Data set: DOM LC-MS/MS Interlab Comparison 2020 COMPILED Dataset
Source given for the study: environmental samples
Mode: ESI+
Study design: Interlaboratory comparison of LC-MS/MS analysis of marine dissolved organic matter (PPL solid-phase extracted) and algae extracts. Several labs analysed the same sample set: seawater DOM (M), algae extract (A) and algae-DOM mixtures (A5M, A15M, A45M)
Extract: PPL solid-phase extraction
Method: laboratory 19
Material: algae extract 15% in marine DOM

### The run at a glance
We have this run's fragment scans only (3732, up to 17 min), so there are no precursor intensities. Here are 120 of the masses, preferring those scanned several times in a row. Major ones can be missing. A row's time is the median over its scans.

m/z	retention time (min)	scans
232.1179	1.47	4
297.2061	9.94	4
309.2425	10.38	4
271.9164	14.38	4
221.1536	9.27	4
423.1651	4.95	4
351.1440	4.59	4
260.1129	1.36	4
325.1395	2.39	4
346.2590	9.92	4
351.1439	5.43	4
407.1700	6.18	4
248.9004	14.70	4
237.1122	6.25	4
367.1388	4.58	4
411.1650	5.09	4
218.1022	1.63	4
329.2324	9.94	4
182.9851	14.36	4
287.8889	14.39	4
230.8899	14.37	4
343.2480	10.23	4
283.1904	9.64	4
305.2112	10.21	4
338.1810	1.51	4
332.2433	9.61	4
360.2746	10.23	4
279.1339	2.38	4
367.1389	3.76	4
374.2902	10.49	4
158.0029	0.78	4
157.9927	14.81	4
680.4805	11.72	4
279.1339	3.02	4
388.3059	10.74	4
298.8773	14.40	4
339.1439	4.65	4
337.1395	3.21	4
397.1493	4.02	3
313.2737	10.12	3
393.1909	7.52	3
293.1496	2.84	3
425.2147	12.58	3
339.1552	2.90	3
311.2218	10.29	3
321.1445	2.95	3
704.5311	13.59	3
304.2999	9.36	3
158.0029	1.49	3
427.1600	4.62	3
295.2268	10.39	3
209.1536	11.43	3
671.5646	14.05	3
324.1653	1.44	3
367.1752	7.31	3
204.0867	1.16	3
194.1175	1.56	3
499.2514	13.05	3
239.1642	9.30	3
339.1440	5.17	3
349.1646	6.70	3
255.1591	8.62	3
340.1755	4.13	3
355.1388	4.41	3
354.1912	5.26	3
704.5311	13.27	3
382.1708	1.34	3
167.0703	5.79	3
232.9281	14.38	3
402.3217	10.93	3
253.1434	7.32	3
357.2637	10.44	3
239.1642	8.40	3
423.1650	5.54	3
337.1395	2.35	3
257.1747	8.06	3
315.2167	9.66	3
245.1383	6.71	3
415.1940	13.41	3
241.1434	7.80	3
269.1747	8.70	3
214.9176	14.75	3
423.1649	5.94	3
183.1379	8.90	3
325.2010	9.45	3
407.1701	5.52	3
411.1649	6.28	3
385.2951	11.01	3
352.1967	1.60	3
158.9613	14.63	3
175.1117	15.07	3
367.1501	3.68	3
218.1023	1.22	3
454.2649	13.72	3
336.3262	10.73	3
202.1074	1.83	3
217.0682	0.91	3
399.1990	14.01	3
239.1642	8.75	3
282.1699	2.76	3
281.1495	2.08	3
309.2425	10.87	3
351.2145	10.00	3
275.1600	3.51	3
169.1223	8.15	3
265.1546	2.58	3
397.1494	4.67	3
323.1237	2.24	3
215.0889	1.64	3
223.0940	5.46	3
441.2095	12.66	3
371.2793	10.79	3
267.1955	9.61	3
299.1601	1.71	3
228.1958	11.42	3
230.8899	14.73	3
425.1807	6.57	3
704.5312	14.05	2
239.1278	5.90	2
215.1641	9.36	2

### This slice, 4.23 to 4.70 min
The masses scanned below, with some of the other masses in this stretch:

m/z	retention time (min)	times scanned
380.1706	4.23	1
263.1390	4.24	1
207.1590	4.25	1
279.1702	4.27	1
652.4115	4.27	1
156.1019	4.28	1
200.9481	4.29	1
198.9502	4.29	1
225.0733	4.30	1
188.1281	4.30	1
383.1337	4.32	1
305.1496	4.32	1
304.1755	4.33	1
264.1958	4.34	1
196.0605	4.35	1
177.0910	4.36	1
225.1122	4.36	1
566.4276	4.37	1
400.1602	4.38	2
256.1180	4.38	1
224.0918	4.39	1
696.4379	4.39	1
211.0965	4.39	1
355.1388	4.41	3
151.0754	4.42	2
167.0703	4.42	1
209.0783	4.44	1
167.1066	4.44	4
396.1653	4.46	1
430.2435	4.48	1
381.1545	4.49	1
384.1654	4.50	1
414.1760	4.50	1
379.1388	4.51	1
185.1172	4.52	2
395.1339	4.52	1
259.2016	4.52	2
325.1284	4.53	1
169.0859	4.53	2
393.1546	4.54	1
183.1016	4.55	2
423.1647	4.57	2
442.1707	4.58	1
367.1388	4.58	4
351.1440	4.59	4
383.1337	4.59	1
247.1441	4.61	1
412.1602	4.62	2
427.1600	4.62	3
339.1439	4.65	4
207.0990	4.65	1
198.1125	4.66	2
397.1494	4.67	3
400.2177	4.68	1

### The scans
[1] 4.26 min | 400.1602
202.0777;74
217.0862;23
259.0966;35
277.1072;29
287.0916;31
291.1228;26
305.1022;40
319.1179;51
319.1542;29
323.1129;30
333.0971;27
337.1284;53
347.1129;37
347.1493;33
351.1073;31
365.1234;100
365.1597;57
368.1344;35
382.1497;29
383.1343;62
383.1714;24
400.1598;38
Ion formula C18H26NO9+; adduct and structure open. Estimated probability 1.00.
Peaks:
  217.0862: C13H13O3+
  259.0966: C15H15O4+
  277.1072: C15H17O5+
  287.0916: C16H15O5+
  291.1228: C16H19O5+
  305.1022: C16H17O6+
  319.1179: C17H19O6+
  323.1129: C16H19O7+ (loss of C2H7NO2)
  333.0971: C17H17O7+
  337.1284: C17H21O7+ (loss of CH5NO2)
  347.1129: C18H19O7+ (loss of 2 H2O + NH3)
  351.1073: C17H19O8+
  365.1234: C18H21O8+ (loss of H2O + NH3)
  368.1344: C17H22NO8+ (loss of CH4O)
  382.1497: C18H24NO8+ (loss of H2O)
  383.1343: C18H23O9+ (loss of NH3)
  400.1598: C18H26NO9+ precursor

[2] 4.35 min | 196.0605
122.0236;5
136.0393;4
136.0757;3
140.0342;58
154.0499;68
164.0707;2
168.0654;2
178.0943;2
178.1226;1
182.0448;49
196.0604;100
Ion C9H10NO4+, likely [M+H]+ of C9H9NO4; structure open. Estimated probability 0.98. Likely class: Pyridines and derivatives.
Peaks:
  122.0236: C6H4NO2+ (loss of C3H6O2)
  136.0393: C7H6NO2+ (loss of C2H4O2)
  140.0342: C6H6NO3+ (loss of C3H4O)
  154.0499: C7H8NO3+ (loss of C2H2O)
  182.0448: C8H8NO4+ (loss of CH2)
  196.0604: C9H10NO4+ precursor
Possible structures for C9H9NO4 [M+H]+ (probability):
  0.10 COC(=O)c1cccc(C(=O)OC)n1
  0.90 other

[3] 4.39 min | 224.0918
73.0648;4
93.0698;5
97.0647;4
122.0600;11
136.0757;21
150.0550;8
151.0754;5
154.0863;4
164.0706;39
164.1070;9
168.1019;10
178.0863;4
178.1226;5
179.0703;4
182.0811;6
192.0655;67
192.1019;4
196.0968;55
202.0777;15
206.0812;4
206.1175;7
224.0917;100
Ion formula C11H14NO4+; adduct and structure open. Estimated probability 1.00.
Peaks:
  73.0648: C4H9O+
  93.0698: C7H9+
  97.0647: C6H9O+
  122.0600: C7H8NO+
  136.0757: C8H10NO+ (loss of C3H4O3)
  150.0550: C8H8NO2+ (loss of C3H6O2)
  151.0754: C9H11O2+ (loss of C2H3NO2)
  154.0863: C8H12NO2+ (loss of C3H2O2)
  164.0706: C9H10NO2+ (loss of C2H4O2)
  168.1019: C9H14NO2+ (loss of C2O2)
  178.0863: C10H12NO2+ (loss of CH2O2)
  179.0703: C10H11O3+ (loss of CH3NO)
  182.0811: C9H12NO3+ (loss of C2H2O)
  192.0655: C10H10NO3+ (loss of CH4O)
  196.0968: C10H14NO3+ (loss of CO)
  206.0812: C11H12NO3+ (loss of H2O)
  224.0917: C11H14NO4+ precursor

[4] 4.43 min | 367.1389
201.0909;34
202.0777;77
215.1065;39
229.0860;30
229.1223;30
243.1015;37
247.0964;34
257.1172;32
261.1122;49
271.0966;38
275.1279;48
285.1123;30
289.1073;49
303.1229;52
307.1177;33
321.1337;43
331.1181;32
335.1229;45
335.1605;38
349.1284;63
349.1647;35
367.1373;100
Ion C18H23O8+, likely [M+H]+ of C18H22O8; structure open. Estimated probability 0.89.
Peaks:
  201.0909: C13H13O2+
  215.1065: C14H15O2+
  229.0860: C14H13O3+
  229.1223: C15H17O2+
  243.1015: C15H15O3+
  247.0964: C14H15O4+
  257.1172: C16H17O3+
  261.1122: C15H17O4+
  271.0966: C16H15O4+
  275.1279: C16H19O4+ (loss of C2H4O4)
  285.1123: C17H17O4+
  289.1073: C16H17O5+ (loss of C2H6O3)
  303.1229: C17H19O5+ (loss of CH2O2 + H2O)
  307.1177: C16H19O6+ (loss of C2H4O2)
  321.1337: C17H21O6+ (loss of CH2O2)
  331.1181: C18H19O6+ (loss of 2 H2O)
  349.1284: C18H21O7+ (loss of H2O)
  367.1373: C18H23O8+ precursor

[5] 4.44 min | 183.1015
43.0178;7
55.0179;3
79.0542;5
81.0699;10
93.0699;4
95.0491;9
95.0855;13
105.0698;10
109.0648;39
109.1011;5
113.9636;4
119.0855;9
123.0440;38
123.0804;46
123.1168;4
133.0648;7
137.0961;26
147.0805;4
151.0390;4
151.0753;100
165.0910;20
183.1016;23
Ion formula C10H15O3+; adduct and structure open. Estimated probability 0.98.
Peaks:
  43.0178: C2H3O+
  79.0542: C6H7+
  81.0699: C6H9+
  95.0491: C6H7O+ (loss of C4H8O2)
  95.0855: C7H11+ (loss of C3H4O3)
  105.0698: C8H9+ (loss of C2H6O3)
  109.0648: C7H9O+ (loss of C3H6O2)
  109.1011: C8H13+ (loss of C2H2O3)
  119.0855: C9H11+ (loss of CH2O2 + H2O)
  123.0440: C7H7O2+ (loss of C3H8O)
  133.0648: C9H9O+
  137.0961: C9H13O+ (loss of CH2O2)
  147.0805: C10H11O+ (loss of 2 H2O)
  151.0753: C9H11O2+ (loss of CH4O)
  165.0910: C10H13O2+ (loss of H2O)
  183.1016: C10H15O3+ precursor

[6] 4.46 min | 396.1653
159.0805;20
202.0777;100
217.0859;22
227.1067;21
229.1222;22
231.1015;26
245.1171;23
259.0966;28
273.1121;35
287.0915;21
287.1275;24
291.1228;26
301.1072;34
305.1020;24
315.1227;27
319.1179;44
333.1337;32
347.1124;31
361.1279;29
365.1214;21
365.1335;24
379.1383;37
Ion C19H26NO8+, likely [M+NH4]+ of C19H22O8; structure open. Estimated probability 0.95.
Peaks:
  159.0805: C11H11O+
  217.0859: C13H13O3+
  227.1067: C15H15O2+
  229.1222: C15H17O2+
  231.1015: C14H15O3+
  245.1171: C15H17O3+
  259.0966: C15H15O4+
  273.1121: C16H17O4+
  287.0915: C16H15O5+
  287.1275: C17H19O4+
  291.1228: C16H19O5+
  301.1072: C17H17O5+
  305.1020: C16H17O6+ (loss of C3H9NO2)
  315.1227: C18H19O5+
  319.1179: C17H19O6+ (loss of C2H7NO2)
  333.1337: C18H21O6+ (loss of CH5NO2)
  347.1124: C18H19O7+
  361.1279: C19H21O7+ (loss of H2O + NH3)
  379.1383: C19H23O8+ (loss of NH3)

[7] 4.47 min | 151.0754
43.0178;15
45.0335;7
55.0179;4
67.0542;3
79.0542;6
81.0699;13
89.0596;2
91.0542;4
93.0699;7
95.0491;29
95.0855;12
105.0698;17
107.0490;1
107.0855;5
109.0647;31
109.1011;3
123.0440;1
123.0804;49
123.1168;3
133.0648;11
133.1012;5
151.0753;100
Ion formula C9H11O2+; adduct and structure open. Estimated probability 1.00.
Peaks:
  43.0178: C2H3O+
  45.0335: C2H5O+
  55.0179: C3H3O+ (loss of C6H8O)
  67.0542: C5H7+ (loss of C4H4O2)
  79.0542: C6H7+ (loss of C3H4O2)
  81.0699: C6H9+ (loss of C3H2O2)
  91.0542: C7H7+ (loss of C2H4O2)
  93.0699: C7H9+ (loss of C2H2O2)
  95.0491: C6H7O+ (loss of C3H4O)
  95.0855: C7H11+ (loss of C2O2)
  105.0698: C8H9+ (loss of CH2O2)
  107.0855: C8H11+ (loss of CO2)
  109.0647: C7H9O+ (loss of C2H2O)
  133.0648: C9H9O+ (loss of H2O)
  151.0753: C9H11O2+ precursor

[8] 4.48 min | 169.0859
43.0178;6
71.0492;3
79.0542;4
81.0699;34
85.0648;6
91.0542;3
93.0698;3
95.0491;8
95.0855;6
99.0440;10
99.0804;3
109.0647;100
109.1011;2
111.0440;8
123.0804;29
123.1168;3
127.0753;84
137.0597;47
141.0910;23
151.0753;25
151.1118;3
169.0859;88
Level 3: related to the [M+H-H2O]+ ion of Vanylglycol, COc1cc(C(O)CO)ccc1O, with +H2 (+2.0157 Da). That gives C9H13O3+. Treat the relationship as a lead only.
Peaks:
  79.0542: C6H7+ (loss of C3H6O3)
  81.0699: C6H9+ (loss of C3H4O3)
  91.0542: C7H7+ (loss of C2H6O3)
  93.0698: C7H9+ (loss of C2H4O3)
  95.0491: C6H7O+ (loss of C3H6O2)
  109.0647: C7H9O+ (loss of C2H4O2)
  111.0440: C6H7O2+ (loss of C3H6O)
  127.0753: C7H11O2+ (loss of C2H2O)
  137.0597: C8H9O2+ (loss of CH4O)
  151.0753: C9H11O2+ (loss of H2O)
  169.0859: C9H13O3+ precursor

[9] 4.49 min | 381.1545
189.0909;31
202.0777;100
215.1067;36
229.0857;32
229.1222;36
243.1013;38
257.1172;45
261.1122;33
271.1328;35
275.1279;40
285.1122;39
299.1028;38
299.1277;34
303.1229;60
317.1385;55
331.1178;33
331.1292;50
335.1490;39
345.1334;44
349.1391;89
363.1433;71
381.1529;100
Ion C19H25O8+, likely [M+H]+ of C19H24O8; structure open. Estimated probability 0.95.
Peaks:
  189.0909: C12H13O2+
  215.1067: C14H15O2+
  229.0857: C14H13O3+
  229.1222: C15H17O2+
  243.1013: C15H15O3+
  257.1172: C16H17O3+
  261.1122: C15H17O4+
  271.1328: C17H19O3+
  275.1279: C16H19O4+
  285.1122: C17H17O4+
  299.1277: C18H19O4+
  303.1229: C17H19O5+ (loss of C2H6O3)
  317.1385: C18H21O5+ (loss of CH2O2 + H2O)
  331.1178: C18H19O6+
  335.1490: C18H23O6+ (loss of CH2O2)
  345.1334: C19H21O6+ (loss of 2 H2O)
  363.1433: C19H23O7+ (loss of H2O)
  381.1529: C19H25O8+ precursor

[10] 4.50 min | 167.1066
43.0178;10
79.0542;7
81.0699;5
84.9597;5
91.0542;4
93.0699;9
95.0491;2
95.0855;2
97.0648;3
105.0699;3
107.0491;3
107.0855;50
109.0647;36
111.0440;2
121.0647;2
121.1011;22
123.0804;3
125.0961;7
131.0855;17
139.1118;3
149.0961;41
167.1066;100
Ion formula C10H15O2+; adduct and structure open. Estimated probability 1.00.
Peaks:
  43.0178: C2H3O+
  79.0542: C6H7+ (loss of C4H8O2)
  81.0699: C6H9+ (loss of C4H6O2)
  91.0542: C7H7+ (loss of C3H8O2)
  93.0699: C7H9+ (loss of C3H6O2)
  95.0855: C7H11+ (loss of C3H4O2)
  97.0648: C6H9O+ (loss of C4H6O)
  105.0699: C8H9+ (loss of C2H6O2)
  107.0491: C7H7O+ (loss of C3H8O)
  107.0855: C8H11+ (loss of C2H4O2)
  109.0647: C7H9O+ (loss of C3H6O)
  111.0440: C6H7O2+ (loss of C4H8)
  121.0647: C8H9O+ (loss of C2H6O)
  125.0961: C8H13O+ (loss of C2H2O)
  131.0855: C10H11+ (loss of 2 H2O)
  139.1118: C9H15O+ (loss of CO)
  149.0961: C10H13O+ (loss of H2O)
  167.1066: C10H15O2+ precursor

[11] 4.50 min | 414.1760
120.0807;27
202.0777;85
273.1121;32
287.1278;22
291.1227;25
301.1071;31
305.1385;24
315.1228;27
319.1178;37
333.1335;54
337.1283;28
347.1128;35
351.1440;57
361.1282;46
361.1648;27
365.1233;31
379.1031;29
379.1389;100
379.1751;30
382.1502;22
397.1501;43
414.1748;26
Ion formula C19H28NO9+; adduct and structure open. Estimated probability 0.99.
Peaks:
  273.1121: C16H17O4+
  287.1278: C17H19O4+
  291.1227: C16H19O5+
  301.1071: C17H17O5+
  305.1385: C17H21O5+
  315.1228: C18H19O5+
  319.1178: C17H19O6+
  333.1335: C18H21O6+
  337.1283: C17H21O7+ (loss of C2H7NO2)
  347.1128: C18H19O7+
  351.1440: C18H23O7+ (loss of CH5NO2)
  361.1282: C19H21O7+ (loss of 2 H2O + NH3)
  365.1233: C18H21O8+
  379.1389: C19H23O8+ (loss of H2O + NH3)
  382.1502: C18H24NO8+ (loss of CH4O)
  397.1501: C19H25O9+ (loss of NH3)
  414.1748: C19H28NO9+ precursor

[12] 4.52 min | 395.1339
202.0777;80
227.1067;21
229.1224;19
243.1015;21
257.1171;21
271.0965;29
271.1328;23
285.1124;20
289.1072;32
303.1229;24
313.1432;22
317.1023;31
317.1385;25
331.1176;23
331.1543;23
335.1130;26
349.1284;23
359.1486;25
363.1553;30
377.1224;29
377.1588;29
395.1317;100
Ion formula C19H23O9+; adduct and structure open. Estimated probability 0.99.
Peaks:
  227.1067: C15H15O2+
  229.1224: C15H17O2+
  243.1015: C15H15O3+
  257.1171: C16H17O3+
  271.0965: C16H15O4+
  271.1328: C17H19O3+
  285.1124: C17H17O4+
  289.1072: C16H17O5+
  303.1229: C17H19O5+ (loss of C2H4O4)
  317.1023: C17H17O6+ (loss of C2H6O3)
  317.1385: C18H21O5+ (loss of CH2O4)
  331.1176: C18H19O6+ (loss of CH2O2 + H2O)
  335.1130: C17H19O7+ (loss of C2H4O2)
  349.1284: C18H21O7+ (loss of CH2O2)
  377.1224: C19H21O8+ (loss of H2O)
  395.1317: C19H23O9+ precursor

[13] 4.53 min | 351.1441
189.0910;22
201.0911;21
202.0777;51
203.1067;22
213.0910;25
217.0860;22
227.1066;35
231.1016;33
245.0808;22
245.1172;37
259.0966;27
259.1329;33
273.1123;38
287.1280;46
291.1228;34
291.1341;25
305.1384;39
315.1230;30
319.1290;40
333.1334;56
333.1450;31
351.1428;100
Ion formula C18H23O7+; adduct and structure open. Estimated probability 0.98.
Peaks:
  189.0910: C12H13O2+
  201.0911: C13H13O2+
  203.1067: C13H15O2+
  213.0910: C14H13O2+
  217.0860: C13H13O3+
  227.1066: C15H15O2+
  231.1016: C14H15O3+
  245.0808: C14H13O4+
  245.1172: C15H17O3+
  259.0966: C15H15O4+ (loss of C3H8O3)
  259.1329: C16H19O3+ (loss of C2H4O4)
  273.1123: C16H17O4+ (loss of C2H6O3)
  287.1280: C17H19O4+ (loss of CH2O2 + H2O)
  291.1228: C16H19O5+ (loss of C2H4O2)
  305.1384: C17H21O5+ (loss of CH2O2)
  315.1230: C18H19O5+ (loss of 2 H2O)
  333.1334: C18H21O6+ (loss of H2O)
  351.1428: C18H23O7+ precursor

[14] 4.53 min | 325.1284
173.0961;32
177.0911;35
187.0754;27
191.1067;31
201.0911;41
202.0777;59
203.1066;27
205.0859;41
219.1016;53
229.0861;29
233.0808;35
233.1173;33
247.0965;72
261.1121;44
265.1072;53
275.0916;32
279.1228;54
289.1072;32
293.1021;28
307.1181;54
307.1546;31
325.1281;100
Ion C16H21O7+, likely [M+H]+ of C16H20O7; structure open. Estimated probability 0.85.
Peaks:
  173.0961: C12H13O+
  177.0911: C11H13O2+
  187.0754: C12H11O2+
  191.1067: C12H15O2+
  201.0911: C13H13O2+
  203.1066: C13H15O2+
  205.0859: C12H13O3+
  219.1016: C13H15O3+
  229.0861: C14H13O3+
  233.0808: C13H13O4+ (loss of C3H8O3)
  233.1173: C14H17O3+ (loss of C2H4O4)
  247.0965: C14H15O4+ (loss of C2H6O3)
  261.1121: C15H17O4+ (loss of CH2O2 + H2O)
  265.1072: C14H17O5+ (loss of C2H4O2)
  275.0916: C15H15O5+
  279.1228: C15H19O5+ (loss of CH2O2)
  289.1072: C16H17O5+ (loss of 2 H2O)
  293.1021: C15H17O6+ (loss of CH4O)
  307.1181: C16H19O6+ (loss of H2O)
  325.1281: C16H21O7+ precursor

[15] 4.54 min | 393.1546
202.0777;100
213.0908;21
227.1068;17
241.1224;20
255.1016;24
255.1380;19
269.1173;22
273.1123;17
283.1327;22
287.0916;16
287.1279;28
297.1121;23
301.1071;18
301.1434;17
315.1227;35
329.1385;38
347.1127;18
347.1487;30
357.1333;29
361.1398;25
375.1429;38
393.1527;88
Ion C20H25O8+, likely [M+H]+ of C20H24O8; structure open. Estimated probability 0.83.
Peaks:
  213.0908: C14H13O2+
  227.1068: C15H15O2+
  241.1224: C16H17O2+
  255.1016: C16H15O3+
  255.1380: C17H19O2+
  269.1173: C17H17O3+
  273.1123: C16H17O4+
  283.1327: C18H19O3+
  287.0916: C16H15O5+
  287.1279: C17H19O4+
  297.1121: C18H17O4+
  301.1071: C17H17O5+ (loss of C3H8O3)
  301.1434: C18H21O4+ (loss of C2H4O4)
  315.1227: C18H19O5+ (loss of C2H6O3)
  329.1385: C19H21O5+ (loss of CH2O2 + H2O)
  347.1127: C18H19O7+ (loss of C2H6O)
  347.1487: C19H23O6+ (loss of CH2O2)
  357.1333: C20H21O6+ (loss of 2 H2O)
  375.1429: C20H23O7+ (loss of H2O)
  393.1527: C20H25O8+ precursor

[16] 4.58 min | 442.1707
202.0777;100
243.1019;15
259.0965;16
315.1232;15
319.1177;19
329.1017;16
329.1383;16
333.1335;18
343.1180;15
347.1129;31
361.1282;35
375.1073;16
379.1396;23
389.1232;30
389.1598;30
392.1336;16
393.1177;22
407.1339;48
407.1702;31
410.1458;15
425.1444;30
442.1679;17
Ion formula C20H28NO10+; adduct and structure open. Estimated probability 0.99.
Peaks:
  243.1019: C15H15O3+
  259.0965: C15H15O4+
  315.1232: C18H19O5+
  319.1177: C17H19O6+
  329.1017: C18H17O6+
  329.1383: C19H21O5+
  333.1335: C18H21O6+
  343.1180: C19H19O6+
  347.1129: C18H19O7+
  361.1282: C19H21O7+
  375.1073: C19H19O8+
  379.1396: C19H23O8+ (loss of CH5NO2)
  389.1232: C20H21O8+ (loss of 2 H2O + NH3)
  392.1336: C19H22NO8+
  393.1177: C19H21O9+
  407.1339: C20H23O9+ (loss of H2O + NH3)
  425.1444: C20H25O10+ (loss of NH3)
  442.1679: C20H28NO10+ precursor

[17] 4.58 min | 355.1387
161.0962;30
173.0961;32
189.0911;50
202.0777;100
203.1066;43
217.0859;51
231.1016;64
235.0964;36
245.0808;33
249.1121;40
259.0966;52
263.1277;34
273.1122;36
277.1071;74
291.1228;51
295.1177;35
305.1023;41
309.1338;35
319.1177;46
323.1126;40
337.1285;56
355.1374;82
Ion C17H23O8+, likely [M+H]+ of C17H22O8; structure open. Estimated probability 0.96.
Peaks:
  161.0962: C11H13O+
  173.0961: C12H13O+
  189.0911: C12H13O2+
  203.1066: C13H15O2+
  217.0859: C13H13O3+
  231.1016: C14H15O3+
  235.0964: C13H15O4+
  245.0808: C14H13O4+
  249.1121: C14H17O4+
  259.0966: C15H15O4+
  263.1277: C15H19O4+ (loss of C2H4O4)
  273.1122: C16H17O4+
  277.1071: C15H17O5+ (loss of C2H6O3)
  291.1228: C16H19O5+ (loss of CH2O2 + H2O)
  295.1177: C15H19O6+ (loss of C2H4O2)
  305.1023: C16H17O6+
  309.1338: C16H21O6+ (loss of CH2O2)
  319.1177: C17H19O6+ (loss of 2 H2O)
  323.1126: C16H19O7+ (loss of CH4O)
  337.1285: C17H21O7+ (loss of H2O)
  355.1374: C17H23O8+ precursor

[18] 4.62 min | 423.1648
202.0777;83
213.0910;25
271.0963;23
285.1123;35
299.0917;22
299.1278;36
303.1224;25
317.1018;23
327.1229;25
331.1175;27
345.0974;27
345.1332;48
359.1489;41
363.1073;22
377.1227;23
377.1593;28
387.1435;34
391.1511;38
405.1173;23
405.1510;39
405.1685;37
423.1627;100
Ion C21H27O9+, likely [M+H]+ of C21H26O9; structure open. Estimated probability 0.85.
Peaks:
  213.0910: C14H13O2+
  271.0963: C16H15O4+
  285.1123: C17H17O4+
  299.1278: C18H19O4+
  303.1224: C17H19O5+
  317.1018: C17H17O6+
  327.1229: C19H19O5+
  331.1175: C18H19O6+ (loss of C3H8O3)
  345.0974: C18H17O7+
  345.1332: C19H21O6+ (loss of C2H6O3)
  359.1489: C20H23O6+ (loss of CH2O2 + H2O)
  363.1073: C18H19O8+ (loss of C3H8O)
  377.1227: C19H21O8+ (loss of C2H6O)
  377.1593: C20H25O7+ (loss of CH2O2)
  387.1435: C21H23O7+ (loss of 2 H2O)
  423.1627: C21H27O9+ precursor

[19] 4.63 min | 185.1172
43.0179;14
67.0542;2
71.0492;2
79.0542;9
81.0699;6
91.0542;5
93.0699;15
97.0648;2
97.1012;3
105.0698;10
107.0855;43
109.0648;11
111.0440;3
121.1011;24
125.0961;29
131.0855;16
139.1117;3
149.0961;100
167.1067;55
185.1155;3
Ion C10H17O3+, likely [M+H]+ of C10H16O3; structure open. Estimated probability 0.92.
Peaks:
  43.0179: C2H3O+
  79.0542: C6H7+
  81.0699: C6H9+
  91.0542: C7H7+
  93.0699: C7H9+ (loss of C3H8O3)
  105.0698: C8H9+
  107.0855: C8H11+ (loss of C2H6O3)
  109.0648: C7H9O+ (loss of C3H8O2)
  125.0961: C8H13O+ (loss of C2H4O2)
  131.0855: C10H11+ (loss of 3 H2O)
  149.0961: C10H13O+ (loss of 2 H2O)
  167.1067: C10H15O2+ (loss of H2O)
  185.1155: C10H17O3+ precursor
Possible structures for C10H16O3 [M+H]+ (probability):
  0.16 3-isopropenyl-6-oxoheptanoic acid, C=C(C)C(CCC(C)=O)CC(=O)O
  0.08 CC(=O)CCCCC1CCC(=O)O1 (in silico)
  0.76 other

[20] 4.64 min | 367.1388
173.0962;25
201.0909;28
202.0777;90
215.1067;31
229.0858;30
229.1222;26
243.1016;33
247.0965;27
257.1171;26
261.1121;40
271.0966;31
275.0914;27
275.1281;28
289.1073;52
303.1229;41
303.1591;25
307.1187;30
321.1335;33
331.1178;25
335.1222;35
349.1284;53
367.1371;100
Ion formula C18H23O8+; adduct and structure open. Estimated probability 1.00.
Peaks:
  173.0962: C12H13O+
  201.0909: C13H13O2+
  215.1067: C14H15O2+
  229.0858: C14H13O3+
  229.1222: C15H17O2+
  243.1016: C15H15O3+
  247.0965: C14H15O4+
  257.1171: C16H17O3+
  261.1121: C15H17O4+
  271.0966: C16H15O4+
  275.0914: C15H15O5+ (loss of C3H8O3)
  275.1281: C16H19O4+ (loss of C2H4O4)
  289.1073: C16H17O5+ (loss of C2H6O3)
  303.1229: C17H19O5+ (loss of CH2O2 + H2O)
  321.1335: C17H21O6+ (loss of CH2O2)
  331.1178: C18H19O6+ (loss of 2 H2O)
  349.1284: C18H21O7+ (loss of H2O)
  367.1371: C18H23O8+ precursor

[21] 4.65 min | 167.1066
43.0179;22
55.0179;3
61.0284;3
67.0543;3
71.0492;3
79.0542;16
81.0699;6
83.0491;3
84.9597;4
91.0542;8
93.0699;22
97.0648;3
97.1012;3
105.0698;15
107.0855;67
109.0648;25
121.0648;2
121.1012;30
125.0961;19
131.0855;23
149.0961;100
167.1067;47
Ion formula C10H15O2+; adduct and structure open. Estimated probability 1.00.
Peaks:
  43.0179: C2H3O+
  79.0542: C6H7+ (loss of C4H8O2)
  81.0699: C6H9+ (loss of C4H6O2)
  91.0542: C7H7+ (loss of C3H8O2)
  93.0699: C7H9+ (loss of C3H6O2)
  105.0698: C8H9+ (loss of C2H6O2)
  107.0855: C8H11+ (loss of C2H4O2)
  109.0648: C7H9O+ (loss of C3H6O)
  125.0961: C8H13O+ (loss of C2H2O)
  131.0855: C10H11+ (loss of 2 H2O)
  149.0961: C10H13O+ (loss of H2O)
  167.1067: C10H15O2+ precursor

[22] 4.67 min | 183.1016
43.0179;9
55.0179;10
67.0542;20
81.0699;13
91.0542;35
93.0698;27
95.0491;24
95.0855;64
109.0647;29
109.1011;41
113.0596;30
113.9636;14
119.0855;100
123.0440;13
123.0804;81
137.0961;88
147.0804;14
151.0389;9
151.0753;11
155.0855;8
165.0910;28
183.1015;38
Ion formula C10H15O3+; adduct and structure open. Estimated probability 1.00.
Peaks:
  43.0179: C2H3O+
  55.0179: C3H3O+
  67.0542: C5H7+
  81.0699: C6H9+
  91.0542: C7H7+ (loss of C3H8O3)
  93.0698: C7H9+ (loss of C3H6O3)
  95.0491: C6H7O+ (loss of C4H8O2)
  95.0855: C7H11+ (loss of C3H4O3)
  109.0647: C7H9O+ (loss of C3H6O2)
  109.1011: C8H13+ (loss of C2H2O3)
  113.0596: C6H9O2+ (loss of C4H6O)
  119.0855: C9H11+ (loss of CH2O2 + H2O)
  123.0440: C7H7O2+ (loss of C3H8O)
  137.0961: C9H13O+ (loss of CH2O2)
  147.0804: C10H11O+ (loss of 2 H2O)
  151.0753: C9H11O2+ (loss of CH4O)
  165.0910: C10H13O2+ (loss of H2O)
  183.1015: C10H15O3+ precursor

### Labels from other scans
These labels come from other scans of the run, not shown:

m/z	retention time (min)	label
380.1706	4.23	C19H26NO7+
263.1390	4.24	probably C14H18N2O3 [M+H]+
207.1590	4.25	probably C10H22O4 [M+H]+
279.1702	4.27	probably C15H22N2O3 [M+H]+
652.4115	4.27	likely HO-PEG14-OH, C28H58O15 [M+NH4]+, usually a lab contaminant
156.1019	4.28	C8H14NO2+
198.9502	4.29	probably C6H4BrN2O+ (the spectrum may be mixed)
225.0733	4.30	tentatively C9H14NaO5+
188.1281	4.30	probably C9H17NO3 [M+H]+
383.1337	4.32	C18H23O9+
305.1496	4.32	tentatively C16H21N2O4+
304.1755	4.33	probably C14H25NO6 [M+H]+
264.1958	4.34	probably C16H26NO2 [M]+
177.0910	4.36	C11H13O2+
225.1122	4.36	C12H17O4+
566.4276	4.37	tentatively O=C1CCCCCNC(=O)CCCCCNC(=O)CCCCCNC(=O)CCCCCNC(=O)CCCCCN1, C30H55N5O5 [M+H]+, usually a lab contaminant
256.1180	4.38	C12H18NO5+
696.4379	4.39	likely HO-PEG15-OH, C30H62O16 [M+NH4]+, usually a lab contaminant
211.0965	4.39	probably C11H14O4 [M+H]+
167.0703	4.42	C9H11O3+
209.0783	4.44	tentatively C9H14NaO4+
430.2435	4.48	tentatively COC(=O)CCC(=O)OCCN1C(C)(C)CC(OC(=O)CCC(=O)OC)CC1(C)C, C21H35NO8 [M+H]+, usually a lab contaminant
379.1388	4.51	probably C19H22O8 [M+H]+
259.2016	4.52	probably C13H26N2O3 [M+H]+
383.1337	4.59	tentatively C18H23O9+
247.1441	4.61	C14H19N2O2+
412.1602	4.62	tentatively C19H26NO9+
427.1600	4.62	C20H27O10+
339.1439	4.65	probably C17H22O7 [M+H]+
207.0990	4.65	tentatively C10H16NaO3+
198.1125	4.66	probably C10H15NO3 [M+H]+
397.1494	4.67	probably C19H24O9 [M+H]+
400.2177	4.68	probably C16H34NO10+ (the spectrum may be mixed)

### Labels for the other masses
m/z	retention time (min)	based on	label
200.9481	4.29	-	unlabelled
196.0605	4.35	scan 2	probably C9H9NO4 [M+H]+
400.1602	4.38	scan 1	C18H26NO9+
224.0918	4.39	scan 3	C11H14NO4+
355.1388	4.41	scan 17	probably C17H22O8 [M+H]+
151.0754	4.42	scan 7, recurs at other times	C9H11O2+ (perhaps background, or a peak's tail)
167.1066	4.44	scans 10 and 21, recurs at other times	C10H15O2+ (perhaps background, or a peak's tail)
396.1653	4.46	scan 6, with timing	probably [M+NH4]+ of the molecule that gives 379.1388 (C19H22O8)
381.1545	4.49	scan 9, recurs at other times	probably C19H24O8 [M+H]+ (perhaps background, or a peak's tail)
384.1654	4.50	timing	probably [M+NH4]+ of the molecule that gives 367.1388 (C18H22O8)
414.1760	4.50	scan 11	C19H28NO9+
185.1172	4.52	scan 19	probably C10H16O3 [M+H]+
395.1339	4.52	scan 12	C19H23O9+
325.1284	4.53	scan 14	probably C16H20O7 [M+H]+
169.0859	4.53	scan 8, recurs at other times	C9H13O3+ (perhaps background, or a peak's tail)
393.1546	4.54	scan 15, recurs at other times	probably C20H24O8 [M+H]+ (perhaps background, or a peak's tail)
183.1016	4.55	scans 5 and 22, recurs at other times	C10H15O3+ (perhaps background, or a peak's tail)
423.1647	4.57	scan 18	probably C21H26O9 [M+H]+
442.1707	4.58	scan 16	C20H28NO10+
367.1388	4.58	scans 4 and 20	probably C18H22O8 [M+H]+
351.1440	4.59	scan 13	C18H23O7+

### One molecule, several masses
- At 4.51 min, 2 masses probably come from one molecule, C19H22O8: 379.1388 [M+H]+ and 396.1653 [M+NH4]+.
- At 4.58 min, 2 masses probably come from one molecule, C18H22O8: 367.1388 [M+H]+ and 384.1654 [M+NH4]+.